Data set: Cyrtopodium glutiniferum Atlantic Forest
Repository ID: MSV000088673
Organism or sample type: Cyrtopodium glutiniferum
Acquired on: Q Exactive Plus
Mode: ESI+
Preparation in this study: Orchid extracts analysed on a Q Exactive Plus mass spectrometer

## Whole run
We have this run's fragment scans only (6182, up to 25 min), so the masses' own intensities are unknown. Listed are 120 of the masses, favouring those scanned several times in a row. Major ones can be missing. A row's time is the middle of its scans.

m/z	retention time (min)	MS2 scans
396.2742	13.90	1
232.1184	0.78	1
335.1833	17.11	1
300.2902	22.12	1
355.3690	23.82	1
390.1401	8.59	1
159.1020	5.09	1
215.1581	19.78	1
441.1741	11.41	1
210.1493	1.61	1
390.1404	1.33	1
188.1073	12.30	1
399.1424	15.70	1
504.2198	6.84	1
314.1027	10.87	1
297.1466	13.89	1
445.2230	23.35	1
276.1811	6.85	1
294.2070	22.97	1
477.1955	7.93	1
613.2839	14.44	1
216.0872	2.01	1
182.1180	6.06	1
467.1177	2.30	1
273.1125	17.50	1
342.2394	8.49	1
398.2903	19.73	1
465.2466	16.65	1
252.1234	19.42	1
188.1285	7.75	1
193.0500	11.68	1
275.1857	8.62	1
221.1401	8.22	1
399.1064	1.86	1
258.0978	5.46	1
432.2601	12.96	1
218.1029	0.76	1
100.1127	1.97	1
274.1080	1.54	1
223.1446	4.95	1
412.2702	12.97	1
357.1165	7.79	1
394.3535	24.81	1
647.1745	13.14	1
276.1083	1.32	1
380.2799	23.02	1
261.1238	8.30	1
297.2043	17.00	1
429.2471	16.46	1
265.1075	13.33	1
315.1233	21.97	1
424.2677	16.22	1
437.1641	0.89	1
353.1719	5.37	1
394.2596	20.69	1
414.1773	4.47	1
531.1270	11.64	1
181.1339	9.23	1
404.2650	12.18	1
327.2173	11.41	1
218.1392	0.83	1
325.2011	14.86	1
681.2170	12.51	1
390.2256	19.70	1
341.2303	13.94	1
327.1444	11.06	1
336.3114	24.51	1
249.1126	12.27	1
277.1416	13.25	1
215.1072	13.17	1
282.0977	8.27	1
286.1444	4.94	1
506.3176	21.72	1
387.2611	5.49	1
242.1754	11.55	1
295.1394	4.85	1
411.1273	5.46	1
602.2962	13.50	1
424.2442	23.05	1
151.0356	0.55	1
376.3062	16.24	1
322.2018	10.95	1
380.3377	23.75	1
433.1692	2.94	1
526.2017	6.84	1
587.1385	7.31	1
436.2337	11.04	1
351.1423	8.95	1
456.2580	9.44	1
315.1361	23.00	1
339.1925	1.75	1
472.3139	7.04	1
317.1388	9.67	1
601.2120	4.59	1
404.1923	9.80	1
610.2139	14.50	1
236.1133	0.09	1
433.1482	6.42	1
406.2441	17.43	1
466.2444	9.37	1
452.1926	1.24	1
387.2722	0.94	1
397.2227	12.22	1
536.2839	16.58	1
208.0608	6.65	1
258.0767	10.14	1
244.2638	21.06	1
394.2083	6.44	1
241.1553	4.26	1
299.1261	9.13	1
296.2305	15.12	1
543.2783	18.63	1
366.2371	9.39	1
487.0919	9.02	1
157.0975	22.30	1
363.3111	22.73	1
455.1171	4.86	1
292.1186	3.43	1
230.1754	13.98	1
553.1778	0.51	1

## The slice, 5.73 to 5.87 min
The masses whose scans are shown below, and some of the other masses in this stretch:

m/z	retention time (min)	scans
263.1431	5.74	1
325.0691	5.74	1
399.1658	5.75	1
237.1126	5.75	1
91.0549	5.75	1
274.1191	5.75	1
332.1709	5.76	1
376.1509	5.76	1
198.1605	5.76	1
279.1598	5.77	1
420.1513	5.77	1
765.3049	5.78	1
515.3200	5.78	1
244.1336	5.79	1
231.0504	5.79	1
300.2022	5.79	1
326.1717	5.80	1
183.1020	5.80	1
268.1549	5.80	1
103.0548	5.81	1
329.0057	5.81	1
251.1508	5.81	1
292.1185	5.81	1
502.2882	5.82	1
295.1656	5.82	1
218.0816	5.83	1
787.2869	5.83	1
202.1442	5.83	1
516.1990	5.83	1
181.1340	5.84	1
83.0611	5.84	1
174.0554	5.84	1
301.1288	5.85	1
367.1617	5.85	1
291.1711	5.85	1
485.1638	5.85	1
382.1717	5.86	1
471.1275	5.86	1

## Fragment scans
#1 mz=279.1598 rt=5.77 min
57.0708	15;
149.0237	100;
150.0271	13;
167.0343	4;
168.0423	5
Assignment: Likely formula C16H22O4 ([M+H]+, ion C16H23O4+). Confidence 0.97. Class: Benzene and substituted derivatives.
Peaks:
167.0343 C8H7O4+
149.0237 C8H5O3+
57.0708 C4H9+

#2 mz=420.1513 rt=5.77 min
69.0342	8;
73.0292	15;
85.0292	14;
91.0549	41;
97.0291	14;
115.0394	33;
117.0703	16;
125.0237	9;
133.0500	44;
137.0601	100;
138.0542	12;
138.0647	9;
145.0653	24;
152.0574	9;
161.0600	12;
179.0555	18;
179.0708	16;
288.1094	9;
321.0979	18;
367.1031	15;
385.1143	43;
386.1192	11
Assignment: Likely formula C17H22O11 ([M+NH4]+, ion C17H26NO11+). Confidence 0.88.
Peaks:
385.1143 C17H21O10+ (loss of H2O + NH3)
321.0979 C16H17O7+
288.1094 C12H18NO7+
179.0708 C10H11O3+
179.0555 C6H11O6+
161.0600 C10H9O2+
145.0653 C10H9O+
137.0601 C8H9O2+
133.0500 C5H9O4+
125.0237 C6H5O3+
117.0703 C9H9+
115.0394 C5H7O3+
97.0291 C5H5O2+
91.0549 C7H7+
85.0292 C4H5O2+
73.0292 C3H5O2+
69.0342 C4H5O+

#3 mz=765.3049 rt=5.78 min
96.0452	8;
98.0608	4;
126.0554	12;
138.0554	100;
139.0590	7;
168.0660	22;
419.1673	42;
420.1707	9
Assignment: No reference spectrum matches. No confident formula. Fragments with one fitting formula: 168.0660 C8H10NO3+, 138.0554 C7H8NO2+, 126.0554 C6H8NO2+, 96.0452 C5H6NO+.

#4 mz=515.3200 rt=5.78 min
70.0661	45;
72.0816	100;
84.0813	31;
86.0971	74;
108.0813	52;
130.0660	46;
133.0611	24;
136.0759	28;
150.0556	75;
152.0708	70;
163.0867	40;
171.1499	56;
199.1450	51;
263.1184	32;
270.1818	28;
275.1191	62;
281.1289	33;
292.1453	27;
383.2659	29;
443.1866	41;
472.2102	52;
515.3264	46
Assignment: Likely formula C23H42N6O7 ([M+H]+, ion C23H43N6O7+). Confidence 0.90. Class: Carboxylic acids and derivatives. A better scan would help confirm this.
Peaks:
515.3264 C23H43N6O7+ precursor
281.1289 C15H15N5O+•
275.1191 C18H15N2O+
270.1818 C13H24N3O3+
199.1450 C10H19N2O2+
171.1499 C9H19N2O+
163.0867 C9H11N2O+
152.0708 C8H10NO2+
150.0556 C8H8NO2+
136.0759 C8H10NO+
133.0611 C4H9N2O3+
130.0660 C9H8N+
108.0813 C7H10N+
86.0971 C5H12N+
84.0813 C5H10N+
72.0816 C4H10N+
70.0661 C4H8N+

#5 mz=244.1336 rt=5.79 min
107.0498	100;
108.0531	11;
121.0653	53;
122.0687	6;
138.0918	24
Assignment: Composition C15H18NO2+; not identified further. Confidence 1.00.
Peaks:
138.0918 C8H12NO+
121.0653 C8H9O+
107.0498 C7H7O+

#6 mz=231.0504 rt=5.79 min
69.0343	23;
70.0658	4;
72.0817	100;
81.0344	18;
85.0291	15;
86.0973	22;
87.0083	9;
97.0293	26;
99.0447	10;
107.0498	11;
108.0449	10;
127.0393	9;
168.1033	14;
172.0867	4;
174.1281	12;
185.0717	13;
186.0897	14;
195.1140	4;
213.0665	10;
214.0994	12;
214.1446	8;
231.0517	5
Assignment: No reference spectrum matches. No confident formula. Fragments with one fitting formula: 127.0393 C6H7O3+, 108.0449 C6H6NO+, 99.0447 C5H7O2+, 97.0293 C5H5O2+, 87.0083 C3H3O3+, 85.0291 C4H5O2+, 81.0344 C5H5O+, 69.0343 C4H5O+.

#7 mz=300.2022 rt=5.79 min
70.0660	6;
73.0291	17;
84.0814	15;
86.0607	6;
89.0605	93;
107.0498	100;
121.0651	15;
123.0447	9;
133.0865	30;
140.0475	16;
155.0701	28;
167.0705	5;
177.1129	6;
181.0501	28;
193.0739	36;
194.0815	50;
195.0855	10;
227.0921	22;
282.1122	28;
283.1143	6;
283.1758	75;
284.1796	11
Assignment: Tentatively Hexaethylene glycol, OCCOCCOCCOCCOCCOCCO (C12H26O7, [M+NH4]+). Confidence 0.57.
Ranked candidates for C12H26O7 [M+NH4]+:
57% Hexaethylene glycol, OCCOCCOCCOCCOCCOCCO
43% something else
Peaks:
283.1758 C12H27O7+ (loss of NH3)
140.0475 C7H8O3+•
133.0865 C6H13O3+
123.0447 C7H7O2+
121.0651 C8H9O+
107.0498 C7H7O+
89.0605 C4H9O2+
73.0291 C3H5O2+

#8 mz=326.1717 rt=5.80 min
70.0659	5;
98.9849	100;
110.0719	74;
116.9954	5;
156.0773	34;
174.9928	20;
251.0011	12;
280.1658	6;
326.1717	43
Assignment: Likely formula C15H23N3O5 ([M+H]+, ion C15H24N3O5+).

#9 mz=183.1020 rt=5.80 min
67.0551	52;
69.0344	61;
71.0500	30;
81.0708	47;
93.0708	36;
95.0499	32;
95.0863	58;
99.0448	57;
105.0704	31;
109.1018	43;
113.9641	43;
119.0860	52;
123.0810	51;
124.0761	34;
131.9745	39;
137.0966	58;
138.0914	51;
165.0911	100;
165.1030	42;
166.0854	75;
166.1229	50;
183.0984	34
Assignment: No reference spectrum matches. No confident formula. Losses from the precursor: H2O to 165.0911, CH2O2 to 137.0966, C2H4O2 to 123.0810, CH2O2 + H2O to 119.0860. Fragments with one fitting formula: 137.0966 C9H13O+, 124.0761 C7H10NO+, 123.0810 C8H11O+, 119.0860 C9H11+, 109.1018 C8H13+, 105.0704 C8H9+, 99.0448 C5H7O2+, 95.0863 C7H11+, 95.0499 C6H7O+, 93.0708 C7H9+, 81.0708 C6H9+, 71.0500 C4H7O+, 67.0551 C5H7+.

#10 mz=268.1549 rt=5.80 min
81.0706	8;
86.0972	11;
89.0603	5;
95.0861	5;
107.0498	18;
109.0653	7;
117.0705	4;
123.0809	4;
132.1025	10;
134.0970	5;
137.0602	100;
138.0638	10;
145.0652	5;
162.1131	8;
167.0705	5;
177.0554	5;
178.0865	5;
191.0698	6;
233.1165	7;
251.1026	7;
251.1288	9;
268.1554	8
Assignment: Composition C14H22NO4+; not identified further. Confidence 1.00.
Peaks:
268.1554 C14H22NO4+ precursor
251.1288 C14H19O4+ (loss of NH3)
178.0865 C10H12NO2+ (loss of C4H10O2)
167.0705 C9H11O3+
162.1131 C7H16NO3+
145.0652 C10H9O+
137.0602 C8H9O2+
134.0970 C9H12N+
132.1025 C6H14NO2+
123.0809 C8H11O+
117.0705 C9H9+
109.0653 C7H9O+
107.0498 C7H7O+
95.0861 C7H11+
86.0972 C5H12N+
81.0706 C6H9+

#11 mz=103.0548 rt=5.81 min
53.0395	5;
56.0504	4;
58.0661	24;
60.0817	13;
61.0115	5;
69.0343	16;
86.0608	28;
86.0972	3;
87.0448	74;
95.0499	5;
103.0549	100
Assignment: Best ion formula, uncertain: C8H7+. Possibly formed in the source. Much of the strong signal is not assigned to this ion.

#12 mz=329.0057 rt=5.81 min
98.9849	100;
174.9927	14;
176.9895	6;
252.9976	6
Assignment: Best ion formula, uncertain: C9H19Cl3O4P+. The selected precursor is its M+2 isotope peak.

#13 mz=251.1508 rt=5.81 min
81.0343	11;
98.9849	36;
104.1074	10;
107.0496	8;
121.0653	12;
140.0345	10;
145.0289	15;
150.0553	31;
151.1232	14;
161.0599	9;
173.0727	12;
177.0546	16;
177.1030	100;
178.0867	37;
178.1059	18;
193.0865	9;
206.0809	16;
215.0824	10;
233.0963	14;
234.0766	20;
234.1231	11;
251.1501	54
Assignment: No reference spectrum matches. No confident formula. Fragments with one fitting formula: 150.0553 C8H8NO2+, 104.1074 C5H14NO+.

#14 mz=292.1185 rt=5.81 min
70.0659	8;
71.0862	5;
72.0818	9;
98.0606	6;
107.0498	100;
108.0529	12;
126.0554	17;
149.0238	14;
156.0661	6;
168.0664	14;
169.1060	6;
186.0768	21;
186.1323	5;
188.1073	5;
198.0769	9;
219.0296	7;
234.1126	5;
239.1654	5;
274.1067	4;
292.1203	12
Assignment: Likely formula C15H17NO5 ([M+H]+, ion C15H18NO5+). Confidence 0.75.
Peaks:
292.1203 C15H18NO5+ precursor
219.0296 C11H7O5+ (loss of C4H11N)
198.0769 C9H12NO4+ (loss of C6H6O)
188.1073 C12H14NO+
186.0768 C8H12NO4+
168.0664 C8H10NO3+
156.0661 C7H10NO3+
149.0238 C8H5O3+
126.0554 C6H8NO2+
107.0498 C7H7O+
98.0606 C5H8NO+
72.0818 C4H10N+
71.0862 C5H11+
70.0659 C4H8N+

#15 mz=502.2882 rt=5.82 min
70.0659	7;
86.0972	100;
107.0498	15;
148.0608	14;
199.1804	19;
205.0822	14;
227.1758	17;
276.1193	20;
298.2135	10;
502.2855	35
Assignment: Likely formula C22H39N5O8 ([M+H]+, ion C22H40N5O8+). Confidence 0.99. Class: Polypeptides.
Peaks:
502.2855 C22H40N5O8+ precursor
298.2135 C15H28N3O3+
227.1758 C12H23N2O2+
205.0822 C7H13N2O5+
148.0608 C5H10NO4+
107.0498 C7H7O+
86.0972 C5H12N+
70.0659 C4H8N+

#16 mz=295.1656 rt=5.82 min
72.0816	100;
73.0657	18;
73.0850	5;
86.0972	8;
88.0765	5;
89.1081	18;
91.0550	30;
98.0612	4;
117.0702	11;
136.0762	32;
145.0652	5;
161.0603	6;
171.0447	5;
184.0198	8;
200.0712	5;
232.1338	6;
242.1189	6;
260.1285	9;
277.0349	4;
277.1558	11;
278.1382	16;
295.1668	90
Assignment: Likely formula C15H22N2O4 ([M+H]+, ion C15H23N2O4+). Confidence 0.97.
Peaks:
295.1668 C15H23N2O4+ precursor
277.1558 C15H21N2O3+ (loss of H2O)
242.1189 C15H16NO2+ (loss of 2 H2O + NH3)
232.1338 C14H18NO2+ (loss of CH5NO2)
200.0712 C12H10NO2+
161.0603 C10H9O2+
145.0652 C10H9O+
136.0762 C8H10NO+
117.0702 C9H9+
98.0612 C5H8NO+
91.0550 C7H7+
89.1081 C4H13N2+
88.0765 C4H10NO+
86.0972 C5H12N+
73.0657 C4H9O+
72.0816 C4H10N+

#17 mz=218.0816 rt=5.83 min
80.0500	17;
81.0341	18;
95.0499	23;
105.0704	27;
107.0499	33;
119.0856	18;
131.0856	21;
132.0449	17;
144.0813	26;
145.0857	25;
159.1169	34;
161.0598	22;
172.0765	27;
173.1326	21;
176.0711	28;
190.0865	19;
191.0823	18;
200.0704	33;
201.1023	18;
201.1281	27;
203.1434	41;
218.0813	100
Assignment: Best ion formula, uncertain: C12H12NO3+. Another ion of the same compound would help confirm this. Confidence 0.85.
Peaks:
218.0813 C12H12NO3+ precursor
190.0865 C11H12NO2+ (loss of CO)
176.0711 C10H10NO2+ (loss of C2H2O)
172.0765 C11H10NO+ (loss of CH2O2)
161.0598 C10H9O2+ (loss of C2H3NO)
144.0813 C10H10N+ (loss of C2H2O3)
132.0449 C8H6NO+ (loss of C4H6O2)
131.0856 C10H11+ (loss of C2HNO3)
119.0856 C9H11+ (loss of C3HNO3)
107.0499 C7H7O+
105.0704 C8H9+
95.0499 C6H7O+
81.0341 C5H5O+
80.0500 C5H6N+

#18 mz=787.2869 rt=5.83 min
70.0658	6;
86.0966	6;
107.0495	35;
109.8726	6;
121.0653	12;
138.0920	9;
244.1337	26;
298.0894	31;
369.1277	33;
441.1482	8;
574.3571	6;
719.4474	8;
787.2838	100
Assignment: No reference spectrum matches. No confident formula. Fragments with one fitting formula: 138.0920 C8H12NO+, 121.0653 C8H9O+, 107.0495 C7H7O+, 86.0966 C5H12N+, 70.0658 C4H8N+.

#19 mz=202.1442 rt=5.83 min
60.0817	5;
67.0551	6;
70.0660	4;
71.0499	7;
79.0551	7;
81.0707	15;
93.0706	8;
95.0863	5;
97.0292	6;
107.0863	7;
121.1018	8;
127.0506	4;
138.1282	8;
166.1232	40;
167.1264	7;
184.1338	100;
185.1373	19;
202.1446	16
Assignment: Likely formula C10H19NO3 ([M+H]+, ion C10H20NO3+). Confidence 0.80.
Ranked candidates for C10H19NO3 [M+H]+:
10% 10-amino-9-oxodecanoic acid, NCC(=O)CCCCCCCC(=O)O
90% something else
Peaks:
202.1446 C10H20NO3+ precursor
184.1338 C10H18NO2+ (loss of H2O)
166.1232 C10H16NO+ (loss of 2 H2O)
138.1282 C9H16N+ (loss of CH2O2 + H2O)
121.1018 C9H13+
107.0863 C8H11+
97.0292 C5H5O2+
95.0863 C7H11+
93.0706 C7H9+
81.0707 C6H9+
79.0551 C6H7+
71.0499 C4H7O+
70.0660 C4H8N+
67.0551 C5H7+
60.0817 C3H10N+

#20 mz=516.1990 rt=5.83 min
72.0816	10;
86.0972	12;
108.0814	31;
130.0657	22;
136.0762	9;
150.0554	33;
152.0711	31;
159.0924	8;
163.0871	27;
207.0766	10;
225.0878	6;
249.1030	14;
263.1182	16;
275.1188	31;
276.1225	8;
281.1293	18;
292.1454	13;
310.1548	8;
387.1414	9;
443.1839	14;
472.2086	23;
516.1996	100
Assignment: Likely formula C25H29N3O9 ([M+H]+, ion C25H30N3O9+). Confidence 0.85.
Ranked candidates for C25H29N3O9 [M+H]+:
21% Cc1ncc(COC2OC(CO)C(O)C(O)C2O)c(C2NC(C(=O)O)Cc3c2[nH]c2ccccc32)c1O (in silico)
79% something else
Peaks:
516.1996 C25H30N3O9+ precursor
443.1839 C23H27N2O7+ (loss of C2H3NO2)
387.1414 C16H23N2O9+
310.1548 C15H22N2O5+•
292.1454 C18H18N3O+
281.1293 C17H17N2O2+
275.1188 C18H15N2O+
249.1030 C16H13N2O+
225.0878 C10H13N2O4+
207.0766 C10H11N2O3+
163.0871 C9H11N2O+
159.0924 C10H11N2+
152.0711 C8H10NO2+
150.0554 C8H8NO2+
136.0762 C8H10NO+
130.0657 C9H8N+
108.0814 C7H10N+
86.0972 C5H12N+
72.0816 C4H10N+

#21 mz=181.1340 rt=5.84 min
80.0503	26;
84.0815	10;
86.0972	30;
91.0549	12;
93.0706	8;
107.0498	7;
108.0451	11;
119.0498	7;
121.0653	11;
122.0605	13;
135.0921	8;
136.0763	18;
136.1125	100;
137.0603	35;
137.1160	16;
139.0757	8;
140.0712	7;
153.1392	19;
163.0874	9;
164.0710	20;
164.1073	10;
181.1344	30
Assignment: Likely formula C10H16N2O ([M+H]+, ion C10H17N2O+). Confidence 0.73.
Ranked candidates for C10H16N2O [M+H]+:
19% NCCCCCn1cccc1C=O (in silico)
81% something else
Peaks:
181.1344 C10H17N2O+ precursor
164.1073 C10H14NO+ (loss of NH3)
153.1392 C9H17N2+ (loss of CO)
136.1125 C9H14N+ (loss of CH3NO)
136.0763 C8H10NO+ (loss of C2H7N)
135.0921 C8H11N2+ (loss of C2H6O)
122.0605 C7H8NO+ (loss of C3H9N)
121.0653 C8H9O+ (loss of C2H8N2)
108.0451 C6H6NO+ (loss of C4H11N)
107.0498 C7H7O+ (loss of C3H10N2)
93.0706 C7H9+ (loss of C3H8N2O)
91.0549 C7H7+ (loss of C3H10N2O)
86.0972 C5H12N+ (loss of C5H5NO)
84.0815 C5H10N+ (loss of C5H7NO)
80.0503 C5H6N+

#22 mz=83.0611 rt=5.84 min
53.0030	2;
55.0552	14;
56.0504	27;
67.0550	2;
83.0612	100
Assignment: Best ion formula, uncertain: C4H7N2+. Confidence 0.83.
Ranked candidates for C4H6N2 [M+H]+:
9% Fomepizole, Cc1cn[nH]c1
7% 4-methylimidazole, Cc1cnc[nH]1
5% 1-Methylimidazole, Cn1ccnc1
4% 2-Methylimidazole, Cc1ncc[nH]1
75% something else
Peaks:
83.0612 C4H7N2+ precursor
56.0504 C3H6N+ (loss of HCN)

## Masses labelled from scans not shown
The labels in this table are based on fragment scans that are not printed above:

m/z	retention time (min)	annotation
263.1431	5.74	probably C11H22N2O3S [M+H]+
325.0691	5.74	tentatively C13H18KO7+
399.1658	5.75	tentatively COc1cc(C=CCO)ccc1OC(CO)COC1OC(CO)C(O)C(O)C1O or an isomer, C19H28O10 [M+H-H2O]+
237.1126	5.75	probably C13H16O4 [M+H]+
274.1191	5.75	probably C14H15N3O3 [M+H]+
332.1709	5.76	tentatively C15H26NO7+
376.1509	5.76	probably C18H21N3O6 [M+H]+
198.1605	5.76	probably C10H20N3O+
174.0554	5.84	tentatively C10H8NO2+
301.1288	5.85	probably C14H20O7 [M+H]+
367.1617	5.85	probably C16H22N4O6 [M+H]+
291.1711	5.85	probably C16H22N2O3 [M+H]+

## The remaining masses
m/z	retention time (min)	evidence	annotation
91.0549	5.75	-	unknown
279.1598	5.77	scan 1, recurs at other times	probably C16H22O4 [M+H]+ (perhaps background, or a peak's tail)
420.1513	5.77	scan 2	probably C17H22O11 [M+NH4]+
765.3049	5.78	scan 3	unknown
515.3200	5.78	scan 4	probably C23H42N6O7 [M+H]+
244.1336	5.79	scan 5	C15H18NO2+
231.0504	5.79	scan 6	unknown
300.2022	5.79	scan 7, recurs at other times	tentatively Hexaethylene glycol, C12H26O7 [M+NH4]+, usually a lab contaminant (perhaps background, or a peak's tail)
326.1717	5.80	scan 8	probably C15H23N3O5 [M+H]+
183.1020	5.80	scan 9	unknown
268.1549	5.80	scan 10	C14H22NO4+
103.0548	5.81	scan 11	tentatively C8H7+ (the spectrum may be mixed)
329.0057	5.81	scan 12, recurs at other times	perhaps an isotope peak of C9H19Cl3O4P+ (perhaps background, or a peak's tail)
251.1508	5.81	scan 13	unknown
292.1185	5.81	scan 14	probably C15H17NO5 [M+H]+
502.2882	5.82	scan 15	probably C22H39N5O8 [M+H]+
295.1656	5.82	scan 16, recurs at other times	probably C15H22N2O4 [M+H]+ (perhaps background, or a peak's tail)
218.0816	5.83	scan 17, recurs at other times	tentatively C12H12NO3+ (perhaps background, or a peak's tail)
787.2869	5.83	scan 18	unknown
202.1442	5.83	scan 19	probably C10H19NO3 [M+H]+
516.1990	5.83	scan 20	probably C25H29N3O9 [M+H]+
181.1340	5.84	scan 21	probably C10H16N2O [M+H]+
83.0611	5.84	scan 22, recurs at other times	tentatively C4H7N2+ (perhaps background, or a peak's tail)
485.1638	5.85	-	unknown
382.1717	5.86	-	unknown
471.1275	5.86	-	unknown